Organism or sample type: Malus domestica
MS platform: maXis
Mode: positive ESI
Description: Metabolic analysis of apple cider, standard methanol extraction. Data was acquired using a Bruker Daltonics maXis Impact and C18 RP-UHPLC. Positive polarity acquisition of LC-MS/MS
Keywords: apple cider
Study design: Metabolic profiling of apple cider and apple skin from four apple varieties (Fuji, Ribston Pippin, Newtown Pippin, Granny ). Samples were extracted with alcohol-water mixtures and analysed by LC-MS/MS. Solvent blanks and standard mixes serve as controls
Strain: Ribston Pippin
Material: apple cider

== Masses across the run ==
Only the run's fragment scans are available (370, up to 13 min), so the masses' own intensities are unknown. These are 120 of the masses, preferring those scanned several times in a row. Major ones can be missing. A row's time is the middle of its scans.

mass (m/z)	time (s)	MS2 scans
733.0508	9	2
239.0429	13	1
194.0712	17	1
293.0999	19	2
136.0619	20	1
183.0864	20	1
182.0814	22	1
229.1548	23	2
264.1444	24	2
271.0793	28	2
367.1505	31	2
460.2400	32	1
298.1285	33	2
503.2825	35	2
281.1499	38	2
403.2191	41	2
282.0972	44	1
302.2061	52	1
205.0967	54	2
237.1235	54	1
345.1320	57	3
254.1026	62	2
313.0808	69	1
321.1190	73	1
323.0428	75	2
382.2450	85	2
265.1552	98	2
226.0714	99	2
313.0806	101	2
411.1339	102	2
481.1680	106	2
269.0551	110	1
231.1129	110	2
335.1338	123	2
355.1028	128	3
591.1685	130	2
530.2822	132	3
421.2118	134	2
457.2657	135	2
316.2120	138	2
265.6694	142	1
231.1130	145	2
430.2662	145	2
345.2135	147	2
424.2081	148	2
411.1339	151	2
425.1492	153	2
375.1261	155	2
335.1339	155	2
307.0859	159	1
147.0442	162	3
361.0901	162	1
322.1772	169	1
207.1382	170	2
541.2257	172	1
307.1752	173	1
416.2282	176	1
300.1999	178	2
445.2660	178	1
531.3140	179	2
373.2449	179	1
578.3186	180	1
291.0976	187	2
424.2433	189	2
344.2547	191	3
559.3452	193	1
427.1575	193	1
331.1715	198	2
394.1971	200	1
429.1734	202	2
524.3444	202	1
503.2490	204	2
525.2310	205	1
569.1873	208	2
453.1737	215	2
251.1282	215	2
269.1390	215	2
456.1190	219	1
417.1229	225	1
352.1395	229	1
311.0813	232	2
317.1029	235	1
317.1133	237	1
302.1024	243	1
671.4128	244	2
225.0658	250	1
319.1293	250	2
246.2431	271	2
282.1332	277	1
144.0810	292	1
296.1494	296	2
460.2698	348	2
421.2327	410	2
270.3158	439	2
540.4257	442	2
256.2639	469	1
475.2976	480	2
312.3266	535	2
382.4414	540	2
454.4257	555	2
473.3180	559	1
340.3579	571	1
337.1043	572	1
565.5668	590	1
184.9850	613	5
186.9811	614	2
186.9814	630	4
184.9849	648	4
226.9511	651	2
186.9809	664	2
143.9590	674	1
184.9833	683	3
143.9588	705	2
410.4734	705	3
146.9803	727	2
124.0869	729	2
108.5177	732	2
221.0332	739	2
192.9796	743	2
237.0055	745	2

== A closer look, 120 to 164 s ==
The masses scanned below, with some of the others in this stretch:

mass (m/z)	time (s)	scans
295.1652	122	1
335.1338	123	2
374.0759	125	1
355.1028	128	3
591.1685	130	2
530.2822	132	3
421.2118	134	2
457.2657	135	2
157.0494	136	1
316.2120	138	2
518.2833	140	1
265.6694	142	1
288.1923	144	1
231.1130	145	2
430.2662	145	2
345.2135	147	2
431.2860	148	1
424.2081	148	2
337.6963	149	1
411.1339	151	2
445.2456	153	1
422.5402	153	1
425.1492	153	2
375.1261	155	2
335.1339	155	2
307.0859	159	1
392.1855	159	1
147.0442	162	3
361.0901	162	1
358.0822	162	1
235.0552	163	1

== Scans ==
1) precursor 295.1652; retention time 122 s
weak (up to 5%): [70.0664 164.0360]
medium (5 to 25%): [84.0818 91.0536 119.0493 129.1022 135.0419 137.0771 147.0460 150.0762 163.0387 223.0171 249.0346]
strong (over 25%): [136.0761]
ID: H-Tyr-Leu-OH, CC(C)CC(NC(=O)C(N)Cc1ccc(O)cc1)C(=O)O or a close isomer (C15H22N2O4, [M+H]+). Class: Carboxylic acids and derivatives.
Peaks: 84.0818 = C5H10N+; 91.0536 = C7H7+; 119.0493 = C8H7O+ (C7H16N2O3 lost); 129.1022 = C6H13N2O+ (C9H10O3 lost); 136.0761 = C8H10NO+ (C7H13NO3 lost); 150.0762 = C5H12NO4+ (C10H11N lost); 163.0387 = C9H7O3+ (C6H16N2O lost)
Structure candidates for C15H22N2O4 [M+H]+, most likely first: H-Tyr-Leu-OH, CC(C)CC(NC(=O)C(N)Cc1ccc(O)cc1)C(=O)O 0.27; H-Tyr-Ile-OH, CCC(C)C(NC(=O)C(N)Cc1ccc(O)cc1)C(=O)O 0.09; not listed 0.64

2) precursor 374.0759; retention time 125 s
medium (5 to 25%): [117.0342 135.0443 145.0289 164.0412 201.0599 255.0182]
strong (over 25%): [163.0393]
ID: No annotation.

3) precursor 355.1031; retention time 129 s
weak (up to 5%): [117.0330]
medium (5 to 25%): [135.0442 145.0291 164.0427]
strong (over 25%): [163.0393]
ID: Level 2: Chlorogenic Acid | C16H18O9 | [M+H]+ | O=C(C=Cc1ccc(O)c(O)c1)OC1CC(O)(C(=O)O)CC(O)C1O The isomer Cryptochlorogenic acid (O=C(C=Cc1ccc(O)c(O)c1)OC1C(O)CC(O)(C(=O)O)CC1O) fits about as well. Class: Organooxygen compounds.
Peaks: 117.0330 = C8H5O+; 135.0442 = C8H7O2+; 145.0291 = C9H5O2+; 163.0393 = C9H7O3+ (C7H12O6 lost)

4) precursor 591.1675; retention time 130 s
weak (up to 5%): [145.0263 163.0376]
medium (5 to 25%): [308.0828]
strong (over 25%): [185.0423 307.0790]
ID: Composition C26H32NaO14+; not identified further.
Peaks: 145.0263 = C7H6NaO2+; 163.0376 = C7H8NaO3+; 185.0423 = C6H10NaO5+; 307.0790 = C13H16NaO7+

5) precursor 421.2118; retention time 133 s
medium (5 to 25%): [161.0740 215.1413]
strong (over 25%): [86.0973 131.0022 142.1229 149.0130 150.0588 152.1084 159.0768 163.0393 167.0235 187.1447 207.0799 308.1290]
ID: C17H33N4O6S+; most likely C17H32N4O6S as [M+H]+. No structure assigned. Class: Polypeptides.
Peaks: 86.0973 = C5H12N+; 142.1229 = C8H16NO+; 150.0588 = C5H12NO2S+; 159.0768 = C6H11N2O3+; 161.0740 = C6H13N2OS+; 163.0393 = C9H7O3+; 187.1447 = C9H19N2O2+; 215.1413 = C13H17N3+•
Structure candidates for C17H32N4O6S [M+H]+, most likely first: CSCCC(NC(=O)CNC(=O)C(NC(=O)C(N)CC(C)C)C(C)O)C(=O)O (in silico) 0.06; CCC(C)C(N)C(=O)NC(C(=O)NCC(=O)NC(CCSC)C(=O)O)C(C)O (in silico) 0.04; not listed 0.90

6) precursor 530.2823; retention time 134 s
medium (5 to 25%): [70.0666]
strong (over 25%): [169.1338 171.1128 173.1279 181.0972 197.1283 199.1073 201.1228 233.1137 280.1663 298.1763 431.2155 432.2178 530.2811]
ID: C23H40N5O9+; most likely C23H39N5O9 as [M+H]+. No structure assigned.
Peaks: 169.1338 = C9H17N2O+; 171.1128 = C8H15N2O2+; 173.1279 = C8H17N2O2+; 181.0972 = C9H13N2O2+; 197.1283 = C10H17N2O2+; 199.1073 = C9H15N2O3+; 201.1228 = C9H17N2O3+; 233.1137 = C9H17N2O5+; 280.1663 = C14H22N3O3+; 298.1763 = C14H24N3O4+; 530.2811 = precursor
Structure candidates for C23H39N5O9 [M+H]+, most likely first: CC(C)C(N)C(=O)N1CCCC1C(=O)NC(C(=O)NC(C(=O)NC(CC(=O)O)C(=O)O)C(C)C)C(C)O (in silico) 0.19; not listed 0.81

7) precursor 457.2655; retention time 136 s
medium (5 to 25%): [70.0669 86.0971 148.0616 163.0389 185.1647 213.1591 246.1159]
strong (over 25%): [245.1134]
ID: Composition C21H37N4O7+; not identified further. Class: Polypeptides.
Peaks: 86.0971 = C5H12N+; 148.0616 = C5H10NO4+; 163.0389 = C9H7O3+; 185.1647 = C10H21N2O+; 213.1591 = C11H21N2O2+; 245.1134 = C10H17N2O5+

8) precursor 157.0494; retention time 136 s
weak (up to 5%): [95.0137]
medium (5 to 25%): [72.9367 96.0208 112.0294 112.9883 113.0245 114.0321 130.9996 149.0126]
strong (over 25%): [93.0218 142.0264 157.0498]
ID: C7H9O4+; most likely C7H8O4 as [M+H]+. No structure assigned. Class: Pyrans.
Peaks: 95.0137 = C5H3O2+ (C2H6O2 lost); 142.0264 = C6H6O4+•; 157.0498 = precursor
Structure candidates for C7H8O4 [M+H]+, most likely first: 2,3-dimethoxypyran-4-one, COc1occc(=O)c1OC 0.17; 5-hydroxy-3-methoxy-2-methylpyran-4-one, COc1c(C)occ(O)c1=O (in silico) 0.04; not listed 0.79

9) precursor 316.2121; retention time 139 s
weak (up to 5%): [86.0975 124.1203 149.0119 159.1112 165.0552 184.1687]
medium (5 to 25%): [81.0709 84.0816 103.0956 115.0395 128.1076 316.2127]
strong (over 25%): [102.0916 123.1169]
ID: C16H30NO5+; most likely C16H29NO5 as [M+H]+. No structure assigned. Class: Fatty Acyls.
Peaks: 81.0709 = C6H9+; 84.0816 = C5H10N+; 102.0916 = C5H12NO+; 115.0395 = C5H7O3+; 123.1169 = C9H15+ (C7H15NO5 lost); 128.1076 = C7H14NO+ (C9H16O4 lost); 316.2127 = precursor
Structure candidates for C16H29NO5 [M+H]+, most likely first: COC(=O)CCC(=O)OCCN1C(C)(C)CC(O)CC1(C)C 0.11; CC1(C)CC(OC(=O)CCCC(=O)O)CC(C)(C)N1CCO (in silico) 0.03; COC(=O)CCC(=O)OC1CC(C)(C)N(CCO)C(C)(C)C1 (in silico) 0.03; not listed 0.83

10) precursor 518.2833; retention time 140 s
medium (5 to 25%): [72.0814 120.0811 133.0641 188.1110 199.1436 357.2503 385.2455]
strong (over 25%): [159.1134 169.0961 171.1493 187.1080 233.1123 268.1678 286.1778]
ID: C22H40N5O9+; most likely C22H39N5O9 as [M+H]+. No structure assigned.
Peaks: 72.0814 = C4H10N+; 120.0811 = C8H10N+; 133.0641 = C9H9O+; 159.1134 = C7H15N2O2+; 169.0961 = C6H11N5O+•; 171.1493 = C9H19N2O+; 187.1080 = C8H15N2O3+; 199.1436 = C10H19N2O2+; 357.2503 = C17H33N4O4+ (C5H7NO5 lost); 385.2455 = C18H33N4O5+ (C4H7NO4 lost)
Structure candidates for C22H39N5O9 [M+H]+, most likely first: CC(C)C(N)C(=O)NC(CO)C(=O)NC(C(=O)NC(C(=O)NC(CC(=O)O)C(=O)O)C(C)C)C(C)C (in silico) 0.11; CC(C)C(NC(=O)C(N)CO)C(=O)NC(C(=O)NC(C(=O)NC(CC(=O)O)C(=O)O)C(C)C)C(C)C (in silico) 0.05; not listed 0.84

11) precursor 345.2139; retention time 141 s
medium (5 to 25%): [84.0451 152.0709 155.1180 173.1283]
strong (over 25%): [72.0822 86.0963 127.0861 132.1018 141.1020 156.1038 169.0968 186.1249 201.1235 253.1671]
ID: C15H29N4O5+; most likely C15H28N4O5 as [M+H]+. No structure assigned.
Peaks: 84.0451 = C4H6NO+; 86.0963 = C5H12N+; 127.0861 = C6H11N2O+; 132.1018 = C6H14NO2+; 141.1020 = C7H13N2O+; 152.0709 = C8H10NO2+ (C7H19N3O3 lost); 155.1180 = C8H15N2O+ (C7H14N2O4 lost); 169.0968 = C8H13N2O2+ (C7H16N2O3 lost); 173.1283 = C8H17N2O2+ (C7H12N2O3 lost); 201.1235 = C9H17N2O3+ (C6H12N2O2 lost)
Structure candidates for C15H28N4O5 [M+H]+, most likely first: Asn-Val-Leu, CC(C)CC(NC(=O)C(NC(=O)C(N)CC(N)=O)C(C)C)C(=O)O 0.19; Asn-Val-Ile, CCC(C)C(NC(=O)C(NC(=O)C(N)CC(N)=O)C(C)C)C(=O)O 0.05; not listed 0.76

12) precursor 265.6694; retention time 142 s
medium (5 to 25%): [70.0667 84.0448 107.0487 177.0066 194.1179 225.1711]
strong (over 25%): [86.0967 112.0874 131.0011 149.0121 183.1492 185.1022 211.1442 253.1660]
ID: Unassigned.

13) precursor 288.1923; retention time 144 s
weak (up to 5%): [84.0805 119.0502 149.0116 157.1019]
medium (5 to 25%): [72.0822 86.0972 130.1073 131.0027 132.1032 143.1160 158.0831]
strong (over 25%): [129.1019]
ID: Best ion formula, uncertain: C13H26N3O4+. This spectrum alone may not be enough to confirm it.
Peaks: 84.0805 = C5H10N+; 86.0972 = C5H12N+; 129.1019 = C6H13N2O+ (C7H13NO3 lost); 157.1019 = C12H13+; 158.0831 = C10H10N2+•

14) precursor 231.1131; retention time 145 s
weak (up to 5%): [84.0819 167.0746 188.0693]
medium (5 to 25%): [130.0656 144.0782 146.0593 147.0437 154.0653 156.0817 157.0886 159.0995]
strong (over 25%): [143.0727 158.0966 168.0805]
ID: [M+H]+ of Tetrahydroharman-3-carboxylic acid (C13H14N2O2); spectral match. CC1NC(C(=O)O)Cc2c1[nH]c1ccccc21.
Peaks: 130.0656 = C9H8N+ indolylmethyl (quinolinium); 143.0727 = C10H9N+•; 146.0593 = C9H8NO+ (C4H7NO lost); 154.0653 = C11H8N+ (C2H7NO2 lost); 156.0817 = C11H10N+ (C2H5NO2 lost); 157.0886 = C11H11N+•; 158.0966 = C11H12N+ (C2H3NO2 lost); 168.0805 = C12H10N+ (CH5NO2 lost)

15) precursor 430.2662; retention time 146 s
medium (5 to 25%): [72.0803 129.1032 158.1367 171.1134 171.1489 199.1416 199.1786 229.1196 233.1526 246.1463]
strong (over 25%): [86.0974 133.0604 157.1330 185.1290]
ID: C19H36N5O6+; most likely C19H35N5O6 as [M+H]+. No structure assigned.
Peaks: 72.0803 = C4H10N+; 86.0974 = C5H12N+; 129.1032 = C6H13N2O+; 133.0604 = C4H9N2O3+; 157.1330 = C8H17N2O+; 171.1134 = C8H15N2O2+; 171.1489 = C9H19N2O+; 185.1290 = C9H17N2O2+

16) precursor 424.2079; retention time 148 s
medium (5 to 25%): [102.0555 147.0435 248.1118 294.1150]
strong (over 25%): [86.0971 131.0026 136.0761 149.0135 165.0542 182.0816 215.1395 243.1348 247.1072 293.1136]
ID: Tentatively Ile-Glu-Tyr, CCC(C)C(N)C(=O)NC(CCC(=O)O)C(=O)NC(Cc1ccc(O)cc1)C(=O)O or a related isomer (C20H29N3O7, [M+H]+). Class: Polypeptides.
Peaks: 86.0971 = C5H12N+; 102.0555 = C4H8NO2+; 136.0761 = C8H10NO+; 147.0435 = C9H7O2+; 165.0542 = C9H9O3+; 182.0816 = C9H12NO3+; 215.1395 = C10H19N2O3+; 243.1348 = C11H19N2O4+ (C9H11NO3 lost); 247.1072 = C13H15N2O3+ (C7H15NO4 lost); 293.1136 = C14H17N2O5+ (C6H13NO2 lost)
Structure candidates for C20H29N3O7 [M+H]+, most likely first: Ile-Glu-Tyr, CCC(C)C(N)C(=O)NC(CCC(=O)O)C(=O)NC(Cc1ccc(O)cc1)C(=O)O 0.19; Leu-Glu-Tyr, CC(C)CC(N)C(=O)NC(CCC(=O)O)C(=O)NC(Cc1ccc(O)cc1)C(=O)O 0.06; not listed 0.75

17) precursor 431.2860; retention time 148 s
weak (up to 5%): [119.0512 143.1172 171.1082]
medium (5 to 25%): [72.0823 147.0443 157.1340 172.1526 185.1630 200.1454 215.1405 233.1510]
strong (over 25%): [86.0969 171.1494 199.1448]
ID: C20H39N4O6+; most likely C20H38N4O6 as [M+H]+. No structure assigned.
Peaks: 86.0969 = C5H12N+; 143.1172 = C7H15N2O+; 147.0443 = C9H7O2+; 157.1340 = C8H17N2O+; 171.1494 = C9H19N2O+; 199.1448 = C10H19N2O2+
Structure candidates for C20H38N4O6 [M+H]+, most likely first: CC(C)CC(NC(=O)C(NC(=O)C(N)C(C)C)C(C)C)C(=O)NC(C(=O)O)C(C)O (in silico) 0.08; CCC(C)C(NC(=O)C(NC(=O)C(N)C(C)C)C(C)C)C(=O)NC(C(=O)O)C(C)O (in silico) 0.05; not listed 0.87

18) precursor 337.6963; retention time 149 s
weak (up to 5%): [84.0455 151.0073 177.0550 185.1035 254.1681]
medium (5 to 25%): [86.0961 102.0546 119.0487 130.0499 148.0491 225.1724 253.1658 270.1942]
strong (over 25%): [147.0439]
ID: Small ions: 130.0499 C5H8NO3+, 102.0546 C4H8NO2+, 86.0961 C5H12N+.

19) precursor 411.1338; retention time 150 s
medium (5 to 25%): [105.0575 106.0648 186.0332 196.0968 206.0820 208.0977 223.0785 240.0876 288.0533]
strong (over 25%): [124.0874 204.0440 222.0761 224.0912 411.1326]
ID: C17H23N4O6S+; most likely C17H22N4O6S as [M+H]+. No structure assigned.
Peaks: 105.0575 = C7H7N+•; 106.0648 = C7H8N+; 124.0874 = C6H10N3+; 196.0968 = C10H14NO3+; 206.0820 = C11H12NO3+; 208.0977 = C11H14NO3+; 222.0761 = C11H12NO4+ (C6H11N3O2S lost); 224.0912 = C11H14NO4+ (C6H9N3O2S lost); 240.0876 = C11H14NO5+ (C6H9N3OS lost); 288.0533 = C11H14NO6S+ (C6H9N3 lost); 411.1326 = precursor
Structure candidates for C17H22N4O6S [M+H]+, most likely first: Cc1cc(C)nc(NS(=O)(=O)c2ccc(NCC(=O)C(O)C(O)CO)cc2)n1 (in silico) 0.11; not listed 0.89

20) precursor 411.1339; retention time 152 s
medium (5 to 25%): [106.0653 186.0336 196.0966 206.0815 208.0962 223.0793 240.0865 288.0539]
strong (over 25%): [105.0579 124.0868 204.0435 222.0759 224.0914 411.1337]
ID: C17H23N4O6S+; most likely C17H22N4O6S as [M+H]+. No structure assigned.
Peaks: 105.0579 = C7H7N+•; 106.0653 = C7H8N+; 124.0868 = C6H10N3+; 196.0966 = C10H14NO3+; 204.0435 = C6H10N3O3S+; 206.0815 = C11H12NO3+; 208.0962 = C11H14NO3+; 222.0759 = C11H12NO4+ (C6H11N3O2S lost); 224.0914 = C11H14NO4+ (C6H9N3O2S lost); 240.0865 = C11H14NO5+ (C6H9N3OS lost); 288.0539 = C11H14NO6S+ (C6H9N3 lost); 411.1337 = precursor
Structure candidates for C17H22N4O6S [M+H]+, most likely first: Cc1cc(C)nc(NS(=O)(=O)c2ccc(NCC(=O)C(O)C(O)CO)cc2)n1 (in silico) 0.11; not listed 0.89

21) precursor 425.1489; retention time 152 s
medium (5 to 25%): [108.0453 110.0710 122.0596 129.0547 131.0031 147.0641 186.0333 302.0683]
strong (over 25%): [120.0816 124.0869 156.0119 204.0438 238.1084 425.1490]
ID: C18H25N4O6S+; most likely C18H24N4O6S as [M+H]+. No structure assigned. Class: Benzene and substituted derivatives.
Peaks: 108.0453 = C6H6NO+; 110.0710 = C5H8N3+; 120.0816 = C8H10N+; 122.0596 = C7H8NO+; 124.0869 = C6H10N3+; 129.0547 = C6H9O3+; 156.0119 = C6H6NO2S+; 238.1084 = C12H16NO4+ (C6H9N3O2S lost); 302.0683 = C10H14N4O5S+•; 425.1490 = precursor
Structure candidates for C18H24N4O6S [M+H]+, most likely first: Cc1cc(C)nc(NS(=O)(=O)c2ccc(NC3OC(C)C(O)C(O)C3O)cc2)n1 (in silico) 0.22; not listed 0.78

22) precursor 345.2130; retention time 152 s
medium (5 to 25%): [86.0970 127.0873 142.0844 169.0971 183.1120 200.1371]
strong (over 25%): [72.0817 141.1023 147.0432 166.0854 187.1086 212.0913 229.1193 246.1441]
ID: C15H29N4O5+; most likely C15H28N4O5 as [M+H]+. No structure assigned.
Peaks: 72.0817 = C4H10N+; 86.0970 = C5H12N+; 127.0873 = C6H11N2O+; 141.1023 = C7H13N2O+; 147.0432 = C7H5N3O+•; 166.0854 = C7H10N4O+•; 169.0971 = C8H13N2O2+ (C7H16N2O3 lost); 187.1086 = C8H15N2O3+ (C7H14N2O2 lost); 212.0913 = C10H14NO4+ (C5H15N3O lost); 229.1193 = C10H17N2O4+ (C5H12N2O lost)
Structure candidates for C15H28N4O5 [M+H]+, most likely first: Val-Asn-Leu, CC(C)CC(NC(=O)C(CC(N)=O)NC(=O)C(N)C(C)C)C(=O)O 0.15; Val-Asn-Ile, CCC(C)C(NC(=O)C(CC(N)=O)NC(=O)C(N)C(C)C)C(=O)O 0.05; not listed 0.80

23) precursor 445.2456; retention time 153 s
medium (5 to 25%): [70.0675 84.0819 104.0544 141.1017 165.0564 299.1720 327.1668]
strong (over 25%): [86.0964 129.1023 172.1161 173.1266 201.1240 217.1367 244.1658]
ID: Small ions: 129.1023 C6H13N2O+, 86.0964 C5H12N+. Often a marker: 86.0964 (leucine or isoleucine immonium); isomers are possible.

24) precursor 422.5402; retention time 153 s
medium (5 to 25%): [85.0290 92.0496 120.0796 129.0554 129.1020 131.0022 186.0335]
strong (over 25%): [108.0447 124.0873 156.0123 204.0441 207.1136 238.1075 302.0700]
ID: Small ions: 129.1020 C6H13N2O+, 129.0554 C6H9O3+, 124.0873 C6H10N3+, 108.0447 C6H6NO+, 92.0496 C6H6N+, 85.0290 C4H5O2+.

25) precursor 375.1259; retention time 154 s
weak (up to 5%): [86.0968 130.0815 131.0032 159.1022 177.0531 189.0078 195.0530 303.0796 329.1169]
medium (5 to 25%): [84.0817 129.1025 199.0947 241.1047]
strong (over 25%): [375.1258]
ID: Neutral losses: C6H8O6 to 199.0947. Small ions: 159.1022 C8H15O3+, 129.1025 C6H13N2O+, 86.0968 C5H12N+. Often a marker: 86.0968 (leucine or isoleucine immonium); isomers are possible.

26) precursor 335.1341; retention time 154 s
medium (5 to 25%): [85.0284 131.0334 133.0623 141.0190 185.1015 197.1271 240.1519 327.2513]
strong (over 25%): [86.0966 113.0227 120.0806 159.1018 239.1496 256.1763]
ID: Neutral losses: C6H8O6 to 159.1018. Small ions: 159.1018 C8H15O3+, 141.0190 C6H5O4+, 120.0806 C8H10N+, 86.0966 C5H12N+, 85.0284 C4H5O2+. Often a marker: 120.0806 (phenylalanine immonium), 86.0966 (leucine or isoleucine immonium); isomers are possible.

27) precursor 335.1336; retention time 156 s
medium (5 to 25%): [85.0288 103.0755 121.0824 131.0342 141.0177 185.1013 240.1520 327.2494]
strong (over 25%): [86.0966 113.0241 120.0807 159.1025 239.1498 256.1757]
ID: Neutral losses: C6H8O6 to 159.1025. Small ions: 131.0342 C5H7O4+, 120.0807 C8H10N+, 103.0755 C5H11O2+, 86.0966 C5H12N+, 85.0288 C4H5O2+. Often a marker: 120.0807 (phenylalanine immonium), 86.0966 (leucine or isoleucine immonium); isomers are possible.

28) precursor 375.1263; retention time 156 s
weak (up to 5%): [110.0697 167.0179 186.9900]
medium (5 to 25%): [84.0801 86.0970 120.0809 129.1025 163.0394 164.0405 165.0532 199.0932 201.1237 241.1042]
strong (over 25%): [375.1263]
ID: Neutral losses: C6H8O6 to 199.0932. Small ions: 129.1025 C6H13N2O+, 120.0809 C8H10N+, 86.0970 C5H12N+. Often a marker: 120.0809 (phenylalanine immonium), 86.0970 (leucine or isoleucine immonium); isomers are possible.

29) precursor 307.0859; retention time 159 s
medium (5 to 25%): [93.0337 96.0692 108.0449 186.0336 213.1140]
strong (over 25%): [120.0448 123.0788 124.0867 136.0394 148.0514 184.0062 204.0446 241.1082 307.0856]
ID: Likely Cc1cc(C)nc(NS(=O)(=O)c2ccc(NC=O)cc2)n1 (C13H14N4O3S, [M+H]+). Class: Benzene and substituted derivatives.
Peaks: 93.0337 = C6H5O+; 108.0449 = C6H6NO+ (C7H9N3O2S lost); 120.0448 = C7H6NO+ (piece *c1ccc(NC=O)cc1); 123.0788 = C6H9N3+•; 124.0867 = C6H10N3+ (piece *Nc1nc(C)cc(C)n1); 136.0394 = C7H6NO2+ (C6H9N3OS lost); 148.0514 = C7H6N3O+ (C6H9NO2S lost); 184.0062 = C7H6NO3S+ (piece *S(=O)(=O)c1ccc(NC=O)cc1); 186.0336 = C6H8N3O2S+ (piece *S(=O)(=O)Nc1nc(C)cc(C)n1); 204.0446 = C6H10N3O3S+ (C7H5N lost); 213.1140 = C12H13N4+ (CH2O3S lost); 241.1082 = C13H13N4O+ (H2O2S lost); 307.0856 = precursor
Structure candidates for C13H14N4O3S [M+H]+, most likely first: Cc1cc(C)nc(NS(=O)(=O)c2ccc(NC=O)cc2)n1 0.72; not listed 0.28

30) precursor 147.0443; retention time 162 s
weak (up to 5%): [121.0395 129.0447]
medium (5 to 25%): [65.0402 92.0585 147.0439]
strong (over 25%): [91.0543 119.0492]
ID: Composition C9H7O2+; not identified further.
Peaks: 91.0543 = C7H7+ (C2O2 lost); 119.0492 = C8H7O+ (CO lost); 147.0439 = precursor

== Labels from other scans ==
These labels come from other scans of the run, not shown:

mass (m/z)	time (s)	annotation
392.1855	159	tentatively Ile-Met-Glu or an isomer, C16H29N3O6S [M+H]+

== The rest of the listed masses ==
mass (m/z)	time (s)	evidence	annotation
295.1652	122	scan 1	H-Tyr-Leu-OH or an isomer, C15H22N2O4 [M+H]+
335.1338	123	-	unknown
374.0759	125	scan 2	unknown
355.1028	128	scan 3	putatively Chlorogenic Acid or an isomer, C16H18O9 [M+H]+
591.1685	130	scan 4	C26H32NaO14+
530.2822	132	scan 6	probably C23H39N5O9 [M+H]+
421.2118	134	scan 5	probably C17H32N4O6S [M+H]+
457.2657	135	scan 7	C21H37N4O7+
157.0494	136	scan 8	probably C7H8O4 [M+H]+
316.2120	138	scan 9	probably C16H29NO5 [M+H]+
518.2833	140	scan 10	probably C22H39N5O9 [M+H]+
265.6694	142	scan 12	unknown
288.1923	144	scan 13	tentatively C13H26N3O4+
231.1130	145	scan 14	putatively Tetrahydroharman-3-carboxylic acid, C13H14N2O2 [M+H]+
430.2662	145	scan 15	probably C19H35N5O6 [M+H]+
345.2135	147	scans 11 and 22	probably C15H28N4O5 [M+H]+
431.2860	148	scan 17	probably C20H38N4O6 [M+H]+
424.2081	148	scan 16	tentatively Ile-Glu-Tyr or an isomer, C20H29N3O7 [M+H]+
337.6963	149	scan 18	unknown
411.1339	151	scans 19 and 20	probably C17H22N4O6S [M+H]+
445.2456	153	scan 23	unknown
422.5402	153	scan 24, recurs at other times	unknown (perhaps background, or a peak's tail)
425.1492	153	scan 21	probably C18H24N4O6S [M+H]+
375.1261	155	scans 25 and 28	unknown
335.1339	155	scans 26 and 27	unknown
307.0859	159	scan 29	likely Cc1cc(C)nc(NS(=O)(=O)c2ccc(NC=O)cc2)n1, C13H14N4O3S [M+H]+
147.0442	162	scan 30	C9H7O2+
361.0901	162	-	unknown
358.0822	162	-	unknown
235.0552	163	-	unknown